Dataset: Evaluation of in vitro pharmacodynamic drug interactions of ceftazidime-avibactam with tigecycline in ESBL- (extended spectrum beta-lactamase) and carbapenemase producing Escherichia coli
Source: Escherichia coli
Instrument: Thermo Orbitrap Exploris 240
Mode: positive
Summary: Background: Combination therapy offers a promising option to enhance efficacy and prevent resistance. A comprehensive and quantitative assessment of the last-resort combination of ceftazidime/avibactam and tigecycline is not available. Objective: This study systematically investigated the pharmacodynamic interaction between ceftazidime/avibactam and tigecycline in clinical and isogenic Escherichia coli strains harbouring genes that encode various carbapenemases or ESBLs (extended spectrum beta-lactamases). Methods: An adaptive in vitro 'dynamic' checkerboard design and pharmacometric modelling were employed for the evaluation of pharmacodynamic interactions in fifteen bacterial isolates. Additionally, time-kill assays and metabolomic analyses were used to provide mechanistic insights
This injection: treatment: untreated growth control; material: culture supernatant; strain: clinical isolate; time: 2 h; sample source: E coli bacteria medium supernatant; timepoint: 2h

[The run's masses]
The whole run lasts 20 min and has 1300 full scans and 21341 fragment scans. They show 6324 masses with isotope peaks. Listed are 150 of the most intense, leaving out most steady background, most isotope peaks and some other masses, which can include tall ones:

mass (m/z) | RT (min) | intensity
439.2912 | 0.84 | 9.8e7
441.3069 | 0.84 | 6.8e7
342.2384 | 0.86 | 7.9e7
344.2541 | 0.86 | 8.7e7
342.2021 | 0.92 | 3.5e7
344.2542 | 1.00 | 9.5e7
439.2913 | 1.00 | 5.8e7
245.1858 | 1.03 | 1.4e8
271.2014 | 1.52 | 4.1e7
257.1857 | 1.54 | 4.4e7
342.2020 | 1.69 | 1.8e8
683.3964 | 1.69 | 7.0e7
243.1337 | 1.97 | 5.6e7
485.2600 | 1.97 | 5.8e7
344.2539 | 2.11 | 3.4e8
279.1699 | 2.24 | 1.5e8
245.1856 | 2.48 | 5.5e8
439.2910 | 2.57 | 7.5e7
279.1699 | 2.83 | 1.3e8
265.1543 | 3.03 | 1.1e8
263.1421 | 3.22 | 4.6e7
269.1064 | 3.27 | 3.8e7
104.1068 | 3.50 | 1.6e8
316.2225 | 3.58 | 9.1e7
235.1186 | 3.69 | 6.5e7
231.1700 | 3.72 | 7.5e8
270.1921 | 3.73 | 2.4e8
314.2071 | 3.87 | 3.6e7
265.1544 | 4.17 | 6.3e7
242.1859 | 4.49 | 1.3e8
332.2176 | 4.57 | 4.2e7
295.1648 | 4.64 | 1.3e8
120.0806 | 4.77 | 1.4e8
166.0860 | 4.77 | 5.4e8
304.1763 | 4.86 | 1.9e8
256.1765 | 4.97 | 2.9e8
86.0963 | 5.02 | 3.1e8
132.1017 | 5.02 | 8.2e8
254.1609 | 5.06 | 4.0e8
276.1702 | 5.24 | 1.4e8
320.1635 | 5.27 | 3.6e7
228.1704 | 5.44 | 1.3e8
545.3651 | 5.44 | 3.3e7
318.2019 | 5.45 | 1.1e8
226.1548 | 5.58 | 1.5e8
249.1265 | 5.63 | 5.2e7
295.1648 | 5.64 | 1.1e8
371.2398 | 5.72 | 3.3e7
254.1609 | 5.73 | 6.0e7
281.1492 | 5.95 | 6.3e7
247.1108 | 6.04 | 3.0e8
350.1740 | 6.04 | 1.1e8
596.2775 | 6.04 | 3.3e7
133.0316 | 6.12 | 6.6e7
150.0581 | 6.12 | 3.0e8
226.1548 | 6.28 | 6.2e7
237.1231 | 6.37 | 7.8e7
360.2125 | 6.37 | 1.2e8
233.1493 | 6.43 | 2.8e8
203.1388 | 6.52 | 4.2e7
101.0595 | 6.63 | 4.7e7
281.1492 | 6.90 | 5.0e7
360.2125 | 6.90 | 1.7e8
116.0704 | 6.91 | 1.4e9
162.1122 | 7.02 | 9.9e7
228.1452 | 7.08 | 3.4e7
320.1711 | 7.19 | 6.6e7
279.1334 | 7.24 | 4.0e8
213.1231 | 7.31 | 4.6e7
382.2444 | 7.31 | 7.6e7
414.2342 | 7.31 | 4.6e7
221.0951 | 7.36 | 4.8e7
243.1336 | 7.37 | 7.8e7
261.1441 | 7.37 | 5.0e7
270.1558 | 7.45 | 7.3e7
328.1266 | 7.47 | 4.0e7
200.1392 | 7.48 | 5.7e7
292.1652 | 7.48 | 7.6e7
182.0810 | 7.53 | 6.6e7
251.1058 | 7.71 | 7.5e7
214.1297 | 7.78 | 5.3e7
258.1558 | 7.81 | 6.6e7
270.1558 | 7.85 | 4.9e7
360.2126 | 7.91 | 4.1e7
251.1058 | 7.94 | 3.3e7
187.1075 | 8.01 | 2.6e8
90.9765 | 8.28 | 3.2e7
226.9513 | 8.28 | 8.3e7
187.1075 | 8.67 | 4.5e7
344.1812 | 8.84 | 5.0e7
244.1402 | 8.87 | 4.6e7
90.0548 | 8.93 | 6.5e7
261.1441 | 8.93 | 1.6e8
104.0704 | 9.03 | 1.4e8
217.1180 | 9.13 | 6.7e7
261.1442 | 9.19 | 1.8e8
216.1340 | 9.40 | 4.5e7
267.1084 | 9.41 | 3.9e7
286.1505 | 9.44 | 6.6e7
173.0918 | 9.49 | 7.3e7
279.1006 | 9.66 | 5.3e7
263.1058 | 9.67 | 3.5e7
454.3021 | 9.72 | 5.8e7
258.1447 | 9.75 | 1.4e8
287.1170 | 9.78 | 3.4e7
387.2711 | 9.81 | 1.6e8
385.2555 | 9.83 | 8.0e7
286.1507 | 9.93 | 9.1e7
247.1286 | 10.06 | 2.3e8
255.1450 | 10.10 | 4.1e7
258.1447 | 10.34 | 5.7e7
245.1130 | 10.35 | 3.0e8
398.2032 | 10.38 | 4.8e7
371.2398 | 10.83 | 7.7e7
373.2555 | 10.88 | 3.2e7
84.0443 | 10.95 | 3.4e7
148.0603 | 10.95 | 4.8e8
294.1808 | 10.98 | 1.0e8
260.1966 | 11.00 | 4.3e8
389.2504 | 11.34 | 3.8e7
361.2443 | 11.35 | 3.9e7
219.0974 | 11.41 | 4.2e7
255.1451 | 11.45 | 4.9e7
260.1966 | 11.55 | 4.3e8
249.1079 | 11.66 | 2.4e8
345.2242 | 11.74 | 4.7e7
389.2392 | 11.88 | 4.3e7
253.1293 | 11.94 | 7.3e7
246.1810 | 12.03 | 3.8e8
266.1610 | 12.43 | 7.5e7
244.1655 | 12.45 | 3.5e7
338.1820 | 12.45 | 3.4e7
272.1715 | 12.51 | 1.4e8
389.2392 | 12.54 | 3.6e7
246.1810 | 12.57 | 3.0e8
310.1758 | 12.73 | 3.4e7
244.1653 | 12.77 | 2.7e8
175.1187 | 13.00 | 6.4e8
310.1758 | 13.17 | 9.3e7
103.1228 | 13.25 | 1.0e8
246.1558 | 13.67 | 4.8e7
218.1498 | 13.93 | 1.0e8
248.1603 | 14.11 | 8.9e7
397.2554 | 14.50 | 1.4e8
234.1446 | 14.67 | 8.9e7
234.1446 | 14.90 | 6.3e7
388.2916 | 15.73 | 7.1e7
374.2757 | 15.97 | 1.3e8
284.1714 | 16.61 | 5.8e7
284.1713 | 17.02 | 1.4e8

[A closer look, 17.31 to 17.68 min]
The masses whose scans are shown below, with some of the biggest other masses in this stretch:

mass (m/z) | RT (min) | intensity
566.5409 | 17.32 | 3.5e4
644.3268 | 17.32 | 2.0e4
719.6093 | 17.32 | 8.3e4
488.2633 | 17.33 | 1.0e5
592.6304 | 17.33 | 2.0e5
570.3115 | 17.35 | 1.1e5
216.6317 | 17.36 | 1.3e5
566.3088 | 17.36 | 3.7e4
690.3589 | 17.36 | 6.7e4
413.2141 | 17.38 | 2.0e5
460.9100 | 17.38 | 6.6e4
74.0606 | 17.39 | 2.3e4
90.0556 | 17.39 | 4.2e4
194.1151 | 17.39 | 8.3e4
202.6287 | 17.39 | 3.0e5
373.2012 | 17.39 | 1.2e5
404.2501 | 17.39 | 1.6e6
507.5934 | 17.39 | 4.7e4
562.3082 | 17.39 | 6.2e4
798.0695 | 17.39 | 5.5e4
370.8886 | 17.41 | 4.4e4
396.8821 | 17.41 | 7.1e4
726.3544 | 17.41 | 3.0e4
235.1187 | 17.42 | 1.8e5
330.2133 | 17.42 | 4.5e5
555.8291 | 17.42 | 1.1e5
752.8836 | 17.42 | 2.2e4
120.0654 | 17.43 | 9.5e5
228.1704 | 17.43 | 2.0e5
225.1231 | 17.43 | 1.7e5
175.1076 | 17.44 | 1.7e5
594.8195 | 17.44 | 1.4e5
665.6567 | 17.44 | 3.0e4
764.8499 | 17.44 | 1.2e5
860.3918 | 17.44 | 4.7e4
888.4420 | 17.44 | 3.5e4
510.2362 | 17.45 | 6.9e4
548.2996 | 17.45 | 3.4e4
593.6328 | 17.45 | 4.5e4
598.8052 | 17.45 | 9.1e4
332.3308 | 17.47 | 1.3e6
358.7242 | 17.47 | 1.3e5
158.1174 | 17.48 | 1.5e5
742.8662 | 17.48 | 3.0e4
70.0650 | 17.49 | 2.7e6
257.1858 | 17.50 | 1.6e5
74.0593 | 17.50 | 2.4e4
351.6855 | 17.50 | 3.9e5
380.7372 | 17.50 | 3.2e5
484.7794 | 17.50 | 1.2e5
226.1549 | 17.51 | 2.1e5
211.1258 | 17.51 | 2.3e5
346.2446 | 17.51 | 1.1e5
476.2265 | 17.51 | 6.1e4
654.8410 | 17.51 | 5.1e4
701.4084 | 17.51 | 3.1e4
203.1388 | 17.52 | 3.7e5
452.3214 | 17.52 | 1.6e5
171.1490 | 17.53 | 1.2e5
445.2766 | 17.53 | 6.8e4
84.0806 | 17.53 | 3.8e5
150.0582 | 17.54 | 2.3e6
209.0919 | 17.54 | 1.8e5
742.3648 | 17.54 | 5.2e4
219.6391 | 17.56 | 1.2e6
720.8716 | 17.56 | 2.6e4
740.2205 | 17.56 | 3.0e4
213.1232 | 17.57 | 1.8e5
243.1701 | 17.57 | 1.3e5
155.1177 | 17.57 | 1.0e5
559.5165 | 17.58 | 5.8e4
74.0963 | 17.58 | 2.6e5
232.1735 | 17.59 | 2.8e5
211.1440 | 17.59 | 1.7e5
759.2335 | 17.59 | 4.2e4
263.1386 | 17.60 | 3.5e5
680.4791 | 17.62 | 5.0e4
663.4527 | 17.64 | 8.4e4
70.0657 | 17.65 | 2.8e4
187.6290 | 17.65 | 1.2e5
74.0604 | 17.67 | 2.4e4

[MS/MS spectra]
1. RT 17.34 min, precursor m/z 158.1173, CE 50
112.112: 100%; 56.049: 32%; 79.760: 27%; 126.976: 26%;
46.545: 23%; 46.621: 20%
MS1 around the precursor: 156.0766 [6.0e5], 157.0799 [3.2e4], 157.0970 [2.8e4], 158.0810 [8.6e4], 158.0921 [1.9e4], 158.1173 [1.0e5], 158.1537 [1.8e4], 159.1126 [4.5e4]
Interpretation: Ion C8H16NO2+, likely [M+H]+ of C8H15NO2; structure open. Class: Carboxylic acids and derivatives. The spectrum may be mixed.
Assigned peaks:
  56.049: C3H6N+
  112.112: C7H14N+ (loss of CH2O2)

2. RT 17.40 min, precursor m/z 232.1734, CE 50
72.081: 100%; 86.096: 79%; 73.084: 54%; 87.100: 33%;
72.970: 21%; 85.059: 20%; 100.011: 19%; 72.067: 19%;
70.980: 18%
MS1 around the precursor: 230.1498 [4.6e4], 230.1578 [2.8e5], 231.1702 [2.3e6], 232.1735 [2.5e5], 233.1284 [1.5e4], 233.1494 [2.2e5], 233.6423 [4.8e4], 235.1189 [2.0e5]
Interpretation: The ion is C11H23N2O3+. What was isolated is the M+1 isotope of that ion.

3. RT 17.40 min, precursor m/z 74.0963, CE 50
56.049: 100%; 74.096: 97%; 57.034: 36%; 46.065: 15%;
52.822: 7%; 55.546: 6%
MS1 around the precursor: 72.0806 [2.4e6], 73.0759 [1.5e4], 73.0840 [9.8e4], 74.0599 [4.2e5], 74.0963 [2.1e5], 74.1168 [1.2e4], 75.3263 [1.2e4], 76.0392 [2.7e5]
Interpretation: Ion C4H12N+, likely [M+H]+ of C4H11N; structure open. The spectrum may be mixed.

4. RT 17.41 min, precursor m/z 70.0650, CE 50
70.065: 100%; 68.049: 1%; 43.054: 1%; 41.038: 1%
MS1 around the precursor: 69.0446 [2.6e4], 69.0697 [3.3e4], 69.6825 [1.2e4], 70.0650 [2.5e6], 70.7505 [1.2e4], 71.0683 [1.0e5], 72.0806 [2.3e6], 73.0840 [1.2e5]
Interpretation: The ion is C4H8N+.
Assigned peaks:
  41.038: C3H5+ (loss of CH3N)
  43.054: C3H7+ (loss of HCN)
  70.065: precursor

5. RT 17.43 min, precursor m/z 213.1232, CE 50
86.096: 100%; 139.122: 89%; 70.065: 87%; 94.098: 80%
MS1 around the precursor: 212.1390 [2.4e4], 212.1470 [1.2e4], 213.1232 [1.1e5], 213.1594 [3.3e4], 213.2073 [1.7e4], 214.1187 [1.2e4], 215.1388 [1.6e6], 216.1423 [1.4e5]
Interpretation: Ion C10H17N2O3+, likely [M+H]+ of C10H16N2O3; structure open.
Assigned peaks:
  70.065: C4H8N+
  86.096: C5H12N+
  139.122: C8H15N2+ (loss of C2H2O3)

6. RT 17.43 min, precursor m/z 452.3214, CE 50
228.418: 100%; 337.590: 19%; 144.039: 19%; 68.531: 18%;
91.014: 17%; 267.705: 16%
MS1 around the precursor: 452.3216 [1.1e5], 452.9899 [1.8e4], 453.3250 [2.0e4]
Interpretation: Ion formula probably C22H46NO8+. This scan alone may not settle the call. Much of the strong signal is not assigned to this ion.

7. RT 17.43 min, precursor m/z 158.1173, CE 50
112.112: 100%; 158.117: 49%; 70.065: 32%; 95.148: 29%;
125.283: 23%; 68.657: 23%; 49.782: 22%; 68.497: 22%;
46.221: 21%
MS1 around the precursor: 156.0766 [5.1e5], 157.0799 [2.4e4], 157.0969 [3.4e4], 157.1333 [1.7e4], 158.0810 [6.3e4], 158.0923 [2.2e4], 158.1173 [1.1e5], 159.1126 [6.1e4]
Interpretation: The ion is C8H16NO2+. This scan alone may not settle the call.

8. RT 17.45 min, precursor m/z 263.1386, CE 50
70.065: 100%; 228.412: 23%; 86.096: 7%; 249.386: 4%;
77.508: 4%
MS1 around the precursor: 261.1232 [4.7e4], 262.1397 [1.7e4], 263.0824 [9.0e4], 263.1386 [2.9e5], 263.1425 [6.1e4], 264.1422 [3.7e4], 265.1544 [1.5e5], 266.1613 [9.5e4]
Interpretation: Ion C14H19N2O3+, likely [M+H]+ of C14H18N2O3; structure open.
Possible structures for C14H18N2O3 [M+H]+ (probability):
  0.30 Prolylyphenylalanine, O=C(O)C(Cc1ccccc1)NC(=O)C1CCCN1
  0.70 not listed
Assigned peaks:
  70.065: C4H8N+
  86.096: C5H12N+

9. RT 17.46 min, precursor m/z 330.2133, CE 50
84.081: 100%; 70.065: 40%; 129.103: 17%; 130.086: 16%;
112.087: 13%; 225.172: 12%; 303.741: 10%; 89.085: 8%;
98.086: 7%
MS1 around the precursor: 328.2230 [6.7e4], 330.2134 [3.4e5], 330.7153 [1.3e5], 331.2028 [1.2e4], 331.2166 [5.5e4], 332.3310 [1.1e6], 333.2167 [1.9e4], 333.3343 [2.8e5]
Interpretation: Ion C14H28N5O4+, likely [M+H]+ of C14H27N5O4; structure open.
Assigned peaks:
  70.065: C4H8N+
  84.081: C5H10N+
  112.087: C5H10N3+
  129.103: C6H13N2O+
  130.086: C6H12NO2+

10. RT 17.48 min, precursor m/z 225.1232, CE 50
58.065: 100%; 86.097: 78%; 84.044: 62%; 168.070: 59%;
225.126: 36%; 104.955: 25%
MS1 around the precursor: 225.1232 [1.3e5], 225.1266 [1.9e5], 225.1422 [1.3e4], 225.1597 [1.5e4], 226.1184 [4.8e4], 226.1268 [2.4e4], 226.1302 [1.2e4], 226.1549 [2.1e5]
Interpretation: The ion is C11H17N2O3+. This scan alone may not settle the call. The spectrum may be mixed.
Assigned peaks:
  58.065: C3H8N+
  84.044: C4H6NO+
  86.097: C5H12N+

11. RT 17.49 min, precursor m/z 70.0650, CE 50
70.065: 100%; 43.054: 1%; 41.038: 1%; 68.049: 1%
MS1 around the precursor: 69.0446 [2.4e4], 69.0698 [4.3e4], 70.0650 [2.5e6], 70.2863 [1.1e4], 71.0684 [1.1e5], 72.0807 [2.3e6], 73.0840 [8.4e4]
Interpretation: The ion is C4H8N+.
Assigned peaks:
  41.038: C3H5+ (loss of CH3N)
  43.054: C3H7+ (loss of HCN)
  70.065: precursor

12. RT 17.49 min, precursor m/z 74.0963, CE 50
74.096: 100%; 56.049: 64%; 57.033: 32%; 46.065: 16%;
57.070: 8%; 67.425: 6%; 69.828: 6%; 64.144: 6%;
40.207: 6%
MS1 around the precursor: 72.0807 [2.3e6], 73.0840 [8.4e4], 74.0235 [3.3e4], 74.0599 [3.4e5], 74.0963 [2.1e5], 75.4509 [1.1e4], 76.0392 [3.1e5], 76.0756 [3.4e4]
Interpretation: Ion C4H12N+, likely [M+H]+ of C4H11N; structure open. The spectrum may be mixed.

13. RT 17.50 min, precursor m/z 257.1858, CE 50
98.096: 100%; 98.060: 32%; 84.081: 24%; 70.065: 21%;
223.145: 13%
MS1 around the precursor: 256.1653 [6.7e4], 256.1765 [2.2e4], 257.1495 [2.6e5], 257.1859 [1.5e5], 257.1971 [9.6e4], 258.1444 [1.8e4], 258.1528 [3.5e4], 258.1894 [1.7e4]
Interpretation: The ion is C13H25N2O3+.
Assigned peaks:
  70.065: C4H8N+
  84.081: C5H10N+
  98.060: C5H8NO+
  98.096: C6H12N+

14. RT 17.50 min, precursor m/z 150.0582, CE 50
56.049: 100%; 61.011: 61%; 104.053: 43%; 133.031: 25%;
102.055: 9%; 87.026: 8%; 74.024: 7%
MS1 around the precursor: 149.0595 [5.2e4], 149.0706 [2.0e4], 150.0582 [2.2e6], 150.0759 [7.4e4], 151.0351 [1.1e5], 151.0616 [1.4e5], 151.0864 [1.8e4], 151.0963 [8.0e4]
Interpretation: [M+H]+, C5H11NO2S, CSCCC(N)C(=O)O, Methionine [level 2]. Compound class: Carboxylic acids and derivatives.
Assigned peaks:
  56.049: C3H6N+ (loss of C2H6O2S)
  61.011: C2H5S+ (loss of C3H7NO2)
  74.024: C2H4NO2+ (loss of C3H8S)
  87.026: C4H7S+ (loss of CH5NO2)
  102.055: C4H8NO2+ (loss of CH4S)
  104.053: C4H10NS+ (loss of CH2O2)
  133.031: C5H9O2S+ (loss of NH3)

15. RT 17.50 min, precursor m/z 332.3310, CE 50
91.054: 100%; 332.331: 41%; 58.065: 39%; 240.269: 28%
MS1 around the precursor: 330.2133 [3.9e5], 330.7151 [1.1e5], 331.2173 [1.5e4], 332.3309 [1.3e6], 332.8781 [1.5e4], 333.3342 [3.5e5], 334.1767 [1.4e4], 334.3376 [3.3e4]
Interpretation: The ion is C23H42N+. Class: Benzene and substituted derivatives.
Assigned peaks:
  58.065: C3H8N+
  91.054: C7H7+
  240.269: C16H34N+ (loss of C7H8)
  332.331: precursor

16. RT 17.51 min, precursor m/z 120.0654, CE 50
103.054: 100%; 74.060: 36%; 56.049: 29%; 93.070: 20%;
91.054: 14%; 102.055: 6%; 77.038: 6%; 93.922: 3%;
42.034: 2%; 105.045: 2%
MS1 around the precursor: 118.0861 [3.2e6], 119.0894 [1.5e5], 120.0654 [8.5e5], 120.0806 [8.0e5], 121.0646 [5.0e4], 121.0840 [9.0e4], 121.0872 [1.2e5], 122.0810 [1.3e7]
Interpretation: The ion is C4H10NO3+.

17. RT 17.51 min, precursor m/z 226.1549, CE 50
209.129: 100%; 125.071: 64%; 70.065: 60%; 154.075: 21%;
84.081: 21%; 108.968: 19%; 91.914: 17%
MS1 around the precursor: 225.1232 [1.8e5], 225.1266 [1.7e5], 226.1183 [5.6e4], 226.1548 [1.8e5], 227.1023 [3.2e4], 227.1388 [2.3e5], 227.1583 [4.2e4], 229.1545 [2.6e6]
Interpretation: Ion C11H20N3O2+, likely [M+H]+ of C11H19N3O2; structure open. Class: Carboxylic acids and derivatives.
Assigned peaks:
  70.065: C4H8N+
  84.081: C5H10N+
  125.071: C6H9N2O+
  209.129: C11H17N2O2+ (loss of NH3)

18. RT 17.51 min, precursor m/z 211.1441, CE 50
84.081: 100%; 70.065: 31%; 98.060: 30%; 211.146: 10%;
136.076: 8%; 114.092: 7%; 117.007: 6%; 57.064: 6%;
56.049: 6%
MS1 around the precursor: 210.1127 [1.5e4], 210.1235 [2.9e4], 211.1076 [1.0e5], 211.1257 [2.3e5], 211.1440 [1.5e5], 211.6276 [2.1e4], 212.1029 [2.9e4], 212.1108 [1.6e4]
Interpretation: Ion C11H19N2O2+, likely [M+H]+ of C11H18N2O2; structure open. The spectrum may be mixed.
Possible structures for C11H18N2O2 [M+H]+ (probability):
  0.19 Cyclo(proline-leucine), CC(C)CC1NC(=O)C2CCCN2C1=O
  0.05 CC(C)C1C(=O)N2CCCC2C(=O)N1C
  0.76 not listed
Assigned peaks:
  56.049: C3H6N+
  70.065: C4H8N+
  84.081: C5H10N+
  98.060: C5H8NO+
  114.092: C6H12NO+ (loss of C5H7NO)
  136.076: C8H10NO+ (loss of C3H9NO)
  211.146: precursor

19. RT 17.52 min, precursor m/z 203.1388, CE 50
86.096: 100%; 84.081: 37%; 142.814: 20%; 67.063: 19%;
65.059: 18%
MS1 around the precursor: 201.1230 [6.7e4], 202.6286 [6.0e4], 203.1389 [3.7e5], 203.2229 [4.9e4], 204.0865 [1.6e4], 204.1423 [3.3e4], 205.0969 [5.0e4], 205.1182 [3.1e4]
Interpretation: The ion is C9H19N2O3+.
Possible structures for C9H18N2O3 [M+H]+ (probability):
  0.09 Leu-ala, CC(C)CC(N)C(=O)NC(C)C(=O)O
  0.04 Ala-Ile, CCC(C)C(NC(=O)C(C)N)C(=O)O
  0.03 H-ile-ala-oh, CCC(C)C(N)C(=O)NC(C)C(=O)O
  0.84 not listed
Assigned peaks:
  84.081: C5H10N+
  86.096: C5H12N+

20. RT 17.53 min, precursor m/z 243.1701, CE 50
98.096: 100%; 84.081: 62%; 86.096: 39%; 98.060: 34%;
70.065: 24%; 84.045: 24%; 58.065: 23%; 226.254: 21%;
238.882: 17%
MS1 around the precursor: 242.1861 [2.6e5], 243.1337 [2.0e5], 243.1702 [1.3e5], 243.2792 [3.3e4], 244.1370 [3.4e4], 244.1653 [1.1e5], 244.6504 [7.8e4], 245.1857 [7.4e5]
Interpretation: The ion is C12H23N2O3+.
Assigned peaks:
  58.065: C3H8N+
  70.065: C4H8N+
  84.045: C4H6NO+
  84.081: C5H10N+
  86.096: C5H12N+
  98.060: C5H8NO+
  98.096: C6H12N+

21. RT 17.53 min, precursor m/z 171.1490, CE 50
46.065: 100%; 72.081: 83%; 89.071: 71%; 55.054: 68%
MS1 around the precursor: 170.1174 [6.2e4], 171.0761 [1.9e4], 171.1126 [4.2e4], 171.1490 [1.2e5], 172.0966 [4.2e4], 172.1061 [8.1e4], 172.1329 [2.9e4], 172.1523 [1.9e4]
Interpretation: Ion C9H19N2O+, likely [M+H]+ of C9H18N2O; structure open.
Possible structures for C9H18N2O [M+H]+ (probability):
  0.42 1-Cyclohexyl-3-ethylurea, CCNC(=O)NC1CCCCC1
  0.03 CC(C)C(N)C(=O)N1CCCC1
  0.55 not listed
Assigned peaks:
  46.065: C2H8N+
  55.054: C4H7+
  72.081: C4H10N+ (loss of C5H9NO)
  89.071: C3H9N2O+ (loss of C6H10)

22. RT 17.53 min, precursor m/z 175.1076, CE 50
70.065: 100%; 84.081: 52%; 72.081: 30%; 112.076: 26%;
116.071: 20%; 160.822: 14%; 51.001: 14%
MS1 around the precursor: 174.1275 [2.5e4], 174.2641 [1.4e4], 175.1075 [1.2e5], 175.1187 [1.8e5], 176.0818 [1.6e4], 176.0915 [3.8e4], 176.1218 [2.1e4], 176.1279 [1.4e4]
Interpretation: The ion is C7H15N2O3+. Class: Carboxylic acids and derivatives.
Possible structures for C7H14N2O3 [M+H]+ (probability):
  0.19 N-epsilon-Formyl-L-lysine, NC(CCCCNC=O)C(=O)O
  0.81 not listed
Assigned peaks:
  70.065: C4H8N+
  72.081: C4H10N+
  84.081: C5H10N+ (loss of C2H5NO3)
  112.076: C6H10NO+ (loss of CH5NO2)
  116.071: C5H10NO2+ (loss of C2H5NO)

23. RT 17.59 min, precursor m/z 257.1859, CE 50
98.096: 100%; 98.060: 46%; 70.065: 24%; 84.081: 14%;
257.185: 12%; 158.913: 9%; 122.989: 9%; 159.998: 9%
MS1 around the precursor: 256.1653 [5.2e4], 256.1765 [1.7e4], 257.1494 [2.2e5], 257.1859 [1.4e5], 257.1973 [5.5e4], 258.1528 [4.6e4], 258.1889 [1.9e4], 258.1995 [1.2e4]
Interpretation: The ion is C13H25N2O3+.
Assigned peaks:
  70.065: C4H8N+
  84.081: C5H10N+
  98.060: C5H8NO+
  98.096: C6H12N+
  257.185: precursor

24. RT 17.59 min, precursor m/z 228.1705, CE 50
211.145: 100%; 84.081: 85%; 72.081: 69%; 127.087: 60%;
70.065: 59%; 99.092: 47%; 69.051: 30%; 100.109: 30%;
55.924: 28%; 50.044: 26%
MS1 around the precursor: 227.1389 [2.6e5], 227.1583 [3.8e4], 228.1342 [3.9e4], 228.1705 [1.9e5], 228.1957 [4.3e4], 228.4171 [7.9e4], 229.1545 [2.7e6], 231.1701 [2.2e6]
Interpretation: The ion is C11H22N3O2+.
Assigned peaks:
  70.065: C4H8N+
  72.081: C4H10N+
  84.081: C5H10N+
  99.092: C5H11N2+
  127.087: C6H11N2O+
  211.145: C11H19N2O2+ (loss of NH3)

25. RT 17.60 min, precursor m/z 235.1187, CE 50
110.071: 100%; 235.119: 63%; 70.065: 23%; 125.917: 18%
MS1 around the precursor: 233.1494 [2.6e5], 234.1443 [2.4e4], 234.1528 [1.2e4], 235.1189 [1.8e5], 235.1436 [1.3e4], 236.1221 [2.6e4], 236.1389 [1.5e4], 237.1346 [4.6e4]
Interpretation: Cyclo(his-pro), O=C1C(Cc2cnc[nH]2)N=C(O)C2CCCN12; C11H14N4O2, [M+H]+. No standard was run. Class: Carboxylic acids and derivatives.
Possible structures for C11H14N4O2 [M+H]+ (probability):
  0.96 Cyclo(his-pro), O=C1C(Cc2cnc[nH]2)N=C(O)C2CCCN12
  0.04 not listed
Assigned peaks:
  70.065: C4H8N+ pyrrolinium (proline/pyrrolidine immonium)
  110.071: C5H8N3+ histidine immonium
  235.119: precursor

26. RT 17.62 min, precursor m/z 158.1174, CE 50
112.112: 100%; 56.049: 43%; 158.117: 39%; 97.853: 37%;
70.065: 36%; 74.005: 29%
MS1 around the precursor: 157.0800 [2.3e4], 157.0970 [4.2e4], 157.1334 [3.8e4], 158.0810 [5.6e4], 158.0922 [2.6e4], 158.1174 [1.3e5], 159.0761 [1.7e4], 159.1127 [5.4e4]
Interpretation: Ion C8H16NO2+, likely [M+H]+ of C8H15NO2; structure open. Class: Carboxylic acids and derivatives.
Assigned peaks:
  56.049: C3H6N+
  70.065: C4H8N+ (loss of C4H8O2)
  112.112: C7H14N+ (loss of CH2O2)
  158.117: precursor

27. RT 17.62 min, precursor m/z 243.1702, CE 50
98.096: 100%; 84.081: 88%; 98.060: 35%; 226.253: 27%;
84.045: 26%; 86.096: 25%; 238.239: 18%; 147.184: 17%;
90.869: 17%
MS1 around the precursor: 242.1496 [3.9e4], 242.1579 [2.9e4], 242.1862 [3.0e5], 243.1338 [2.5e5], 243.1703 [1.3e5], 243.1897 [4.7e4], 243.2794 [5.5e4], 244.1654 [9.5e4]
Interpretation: The ion is C12H23N2O3+.
Assigned peaks:
  84.045: C4H6NO+
  84.081: C5H10N+
  86.096: C5H12N+
  98.060: C5H8NO+
  98.096: C6H12N+

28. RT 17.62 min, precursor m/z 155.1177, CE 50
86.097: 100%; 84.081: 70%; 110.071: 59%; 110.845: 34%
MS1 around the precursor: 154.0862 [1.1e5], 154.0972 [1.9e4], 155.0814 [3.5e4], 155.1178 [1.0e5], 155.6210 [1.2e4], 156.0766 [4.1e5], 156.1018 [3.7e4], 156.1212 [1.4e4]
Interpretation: The ion is C8H15N2O+.
Assigned peaks:
  84.081: C5H10N+ (loss of C3H5NO)
  86.097: C5H12N+ (loss of C3H3NO)

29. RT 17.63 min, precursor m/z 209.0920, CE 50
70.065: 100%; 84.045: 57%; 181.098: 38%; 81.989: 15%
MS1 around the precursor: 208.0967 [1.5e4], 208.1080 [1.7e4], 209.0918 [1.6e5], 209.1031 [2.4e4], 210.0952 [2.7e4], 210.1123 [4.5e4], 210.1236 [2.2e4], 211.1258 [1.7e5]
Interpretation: The ion is C10H13N2O3+. Class: Carboxylic acids and derivatives.
Possible structures (probability):
  0.21 1,7-diazatricyclo[7.3.0.03,7]dodecane-2,6,8-trione, O=C1C2CCC(=O)N2C(=O)C2CCCN12 as [M+H]+
  0.10 Cyclo(Pro-Glu), O=C(O)CCC1NC(=O)C2CCCN2C1=O as [M+H-H2O]+
  0.06 PyroGlu-Pro, O=C1CCC(C(=O)N2CCCC2C(=O)O)N1 as [M+H-H2O]+
  0.63 not listed
Assigned peaks:
  70.065: C4H8N+
  84.045: C4H6NO+
  181.098: C9H13N2O2+ (loss of CO)

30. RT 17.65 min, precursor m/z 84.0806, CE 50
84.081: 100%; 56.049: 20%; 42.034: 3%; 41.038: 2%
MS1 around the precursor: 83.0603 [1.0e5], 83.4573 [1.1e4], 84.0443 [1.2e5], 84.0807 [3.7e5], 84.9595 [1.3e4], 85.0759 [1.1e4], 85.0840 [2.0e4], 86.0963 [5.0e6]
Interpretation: The ion is C5H10N+. May be an in-source fragment.
Assigned peaks:
  41.038: C3H5+ (loss of C2H5N)
  42.034: C2H4N+ (loss of C3H6)
  56.049: C3H6N+ (loss of C2H4)
  84.081: precursor

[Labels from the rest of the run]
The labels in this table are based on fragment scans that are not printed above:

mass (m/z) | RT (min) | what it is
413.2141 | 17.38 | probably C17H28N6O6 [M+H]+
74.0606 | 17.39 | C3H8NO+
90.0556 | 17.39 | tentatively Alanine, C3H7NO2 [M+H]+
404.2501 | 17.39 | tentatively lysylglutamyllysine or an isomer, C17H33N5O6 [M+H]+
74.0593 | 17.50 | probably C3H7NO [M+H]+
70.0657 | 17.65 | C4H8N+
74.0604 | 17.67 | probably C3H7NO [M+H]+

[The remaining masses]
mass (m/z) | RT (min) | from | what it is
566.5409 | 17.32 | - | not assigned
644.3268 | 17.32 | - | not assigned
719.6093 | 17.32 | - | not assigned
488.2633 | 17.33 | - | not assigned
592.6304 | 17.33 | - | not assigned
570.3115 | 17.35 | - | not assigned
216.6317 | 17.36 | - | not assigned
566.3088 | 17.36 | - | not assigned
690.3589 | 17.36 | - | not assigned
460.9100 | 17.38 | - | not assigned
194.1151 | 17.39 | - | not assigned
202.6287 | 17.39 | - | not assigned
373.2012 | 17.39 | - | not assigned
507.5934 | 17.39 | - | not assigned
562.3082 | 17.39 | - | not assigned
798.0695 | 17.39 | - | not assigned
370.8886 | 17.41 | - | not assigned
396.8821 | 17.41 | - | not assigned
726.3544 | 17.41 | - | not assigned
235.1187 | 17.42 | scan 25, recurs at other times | Cyclo(his-pro), C11H14N4O2 [M+H]+ (perhaps background, or a peak's tail)
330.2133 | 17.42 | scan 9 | probably C14H27N5O4 [M+H]+
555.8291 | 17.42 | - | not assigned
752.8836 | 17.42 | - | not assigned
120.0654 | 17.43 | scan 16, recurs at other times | probably C4H10NO3+ (perhaps background, or a peak's tail)
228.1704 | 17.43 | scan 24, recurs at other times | C11H22N3O2+ (perhaps background, or a peak's tail)
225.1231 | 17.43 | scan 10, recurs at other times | probably C11H17N2O3+ (the spectrum may be mixed) (perhaps background, or a peak's tail)
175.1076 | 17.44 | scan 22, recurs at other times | C7H15N2O3+ (perhaps background, or a peak's tail)
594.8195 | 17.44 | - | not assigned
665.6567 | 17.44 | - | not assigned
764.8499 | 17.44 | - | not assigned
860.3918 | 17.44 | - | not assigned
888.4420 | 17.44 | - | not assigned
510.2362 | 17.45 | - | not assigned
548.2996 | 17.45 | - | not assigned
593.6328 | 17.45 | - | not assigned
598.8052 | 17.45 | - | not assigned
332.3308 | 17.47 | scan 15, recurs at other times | C23H42N+ (perhaps background, or a peak's tail)
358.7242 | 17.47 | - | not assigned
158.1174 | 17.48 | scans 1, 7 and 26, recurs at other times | probably C8H15NO2 [M+H]+ (the spectrum may be mixed) (perhaps background, or a peak's tail)
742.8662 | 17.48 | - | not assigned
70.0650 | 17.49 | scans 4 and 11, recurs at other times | C4H8N+ (perhaps background, or a peak's tail)
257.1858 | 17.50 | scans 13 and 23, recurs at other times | C13H25N2O3+ (perhaps background, or a peak's tail)
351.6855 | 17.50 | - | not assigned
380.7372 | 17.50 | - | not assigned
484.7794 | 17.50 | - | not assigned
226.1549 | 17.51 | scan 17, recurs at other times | probably C11H19N3O2 [M+H]+ (perhaps background, or a peak's tail)
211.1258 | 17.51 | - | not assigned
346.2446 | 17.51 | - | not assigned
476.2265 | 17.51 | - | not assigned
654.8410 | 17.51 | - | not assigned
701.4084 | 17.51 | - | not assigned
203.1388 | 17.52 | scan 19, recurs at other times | C9H19N2O3+ (perhaps background, or a peak's tail)
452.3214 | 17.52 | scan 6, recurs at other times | tentatively C22H46NO8+ (the spectrum may be mixed) (perhaps background, or a peak's tail)
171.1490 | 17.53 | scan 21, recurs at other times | probably C9H18N2O [M+H]+ (perhaps background, or a peak's tail)
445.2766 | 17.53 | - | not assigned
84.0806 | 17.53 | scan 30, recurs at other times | C5H10N+ (perhaps background, or a peak's tail)
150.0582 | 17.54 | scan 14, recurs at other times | putatively Methionine, C5H11NO2S [M+H]+ (perhaps background, or a peak's tail)
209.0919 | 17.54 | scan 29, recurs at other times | C10H13N2O3+ (perhaps background, or a peak's tail)
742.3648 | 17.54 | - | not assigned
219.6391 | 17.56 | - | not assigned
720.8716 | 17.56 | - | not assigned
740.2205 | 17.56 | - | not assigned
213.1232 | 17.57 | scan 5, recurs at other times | probably C10H16N2O3 [M+H]+ (perhaps background, or a peak's tail)
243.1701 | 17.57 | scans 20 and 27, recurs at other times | C12H23N2O3+ (perhaps background, or a peak's tail)
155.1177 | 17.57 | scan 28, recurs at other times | C8H15N2O+ (perhaps background, or a peak's tail)
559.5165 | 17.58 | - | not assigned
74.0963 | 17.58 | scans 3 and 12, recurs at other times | probably C4H11N [M+H]+ (the spectrum may be mixed) (perhaps background, or a peak's tail)
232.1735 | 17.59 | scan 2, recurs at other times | perhaps an isotope peak of C11H23N2O3+ (perhaps background, or a peak's tail)
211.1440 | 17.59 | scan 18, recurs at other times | probably C11H18N2O2 [M+H]+ (the spectrum may be mixed) (perhaps background, or a peak's tail)
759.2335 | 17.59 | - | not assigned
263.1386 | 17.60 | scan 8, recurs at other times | probably C14H18N2O3 [M+H]+ (perhaps background, or a peak's tail)
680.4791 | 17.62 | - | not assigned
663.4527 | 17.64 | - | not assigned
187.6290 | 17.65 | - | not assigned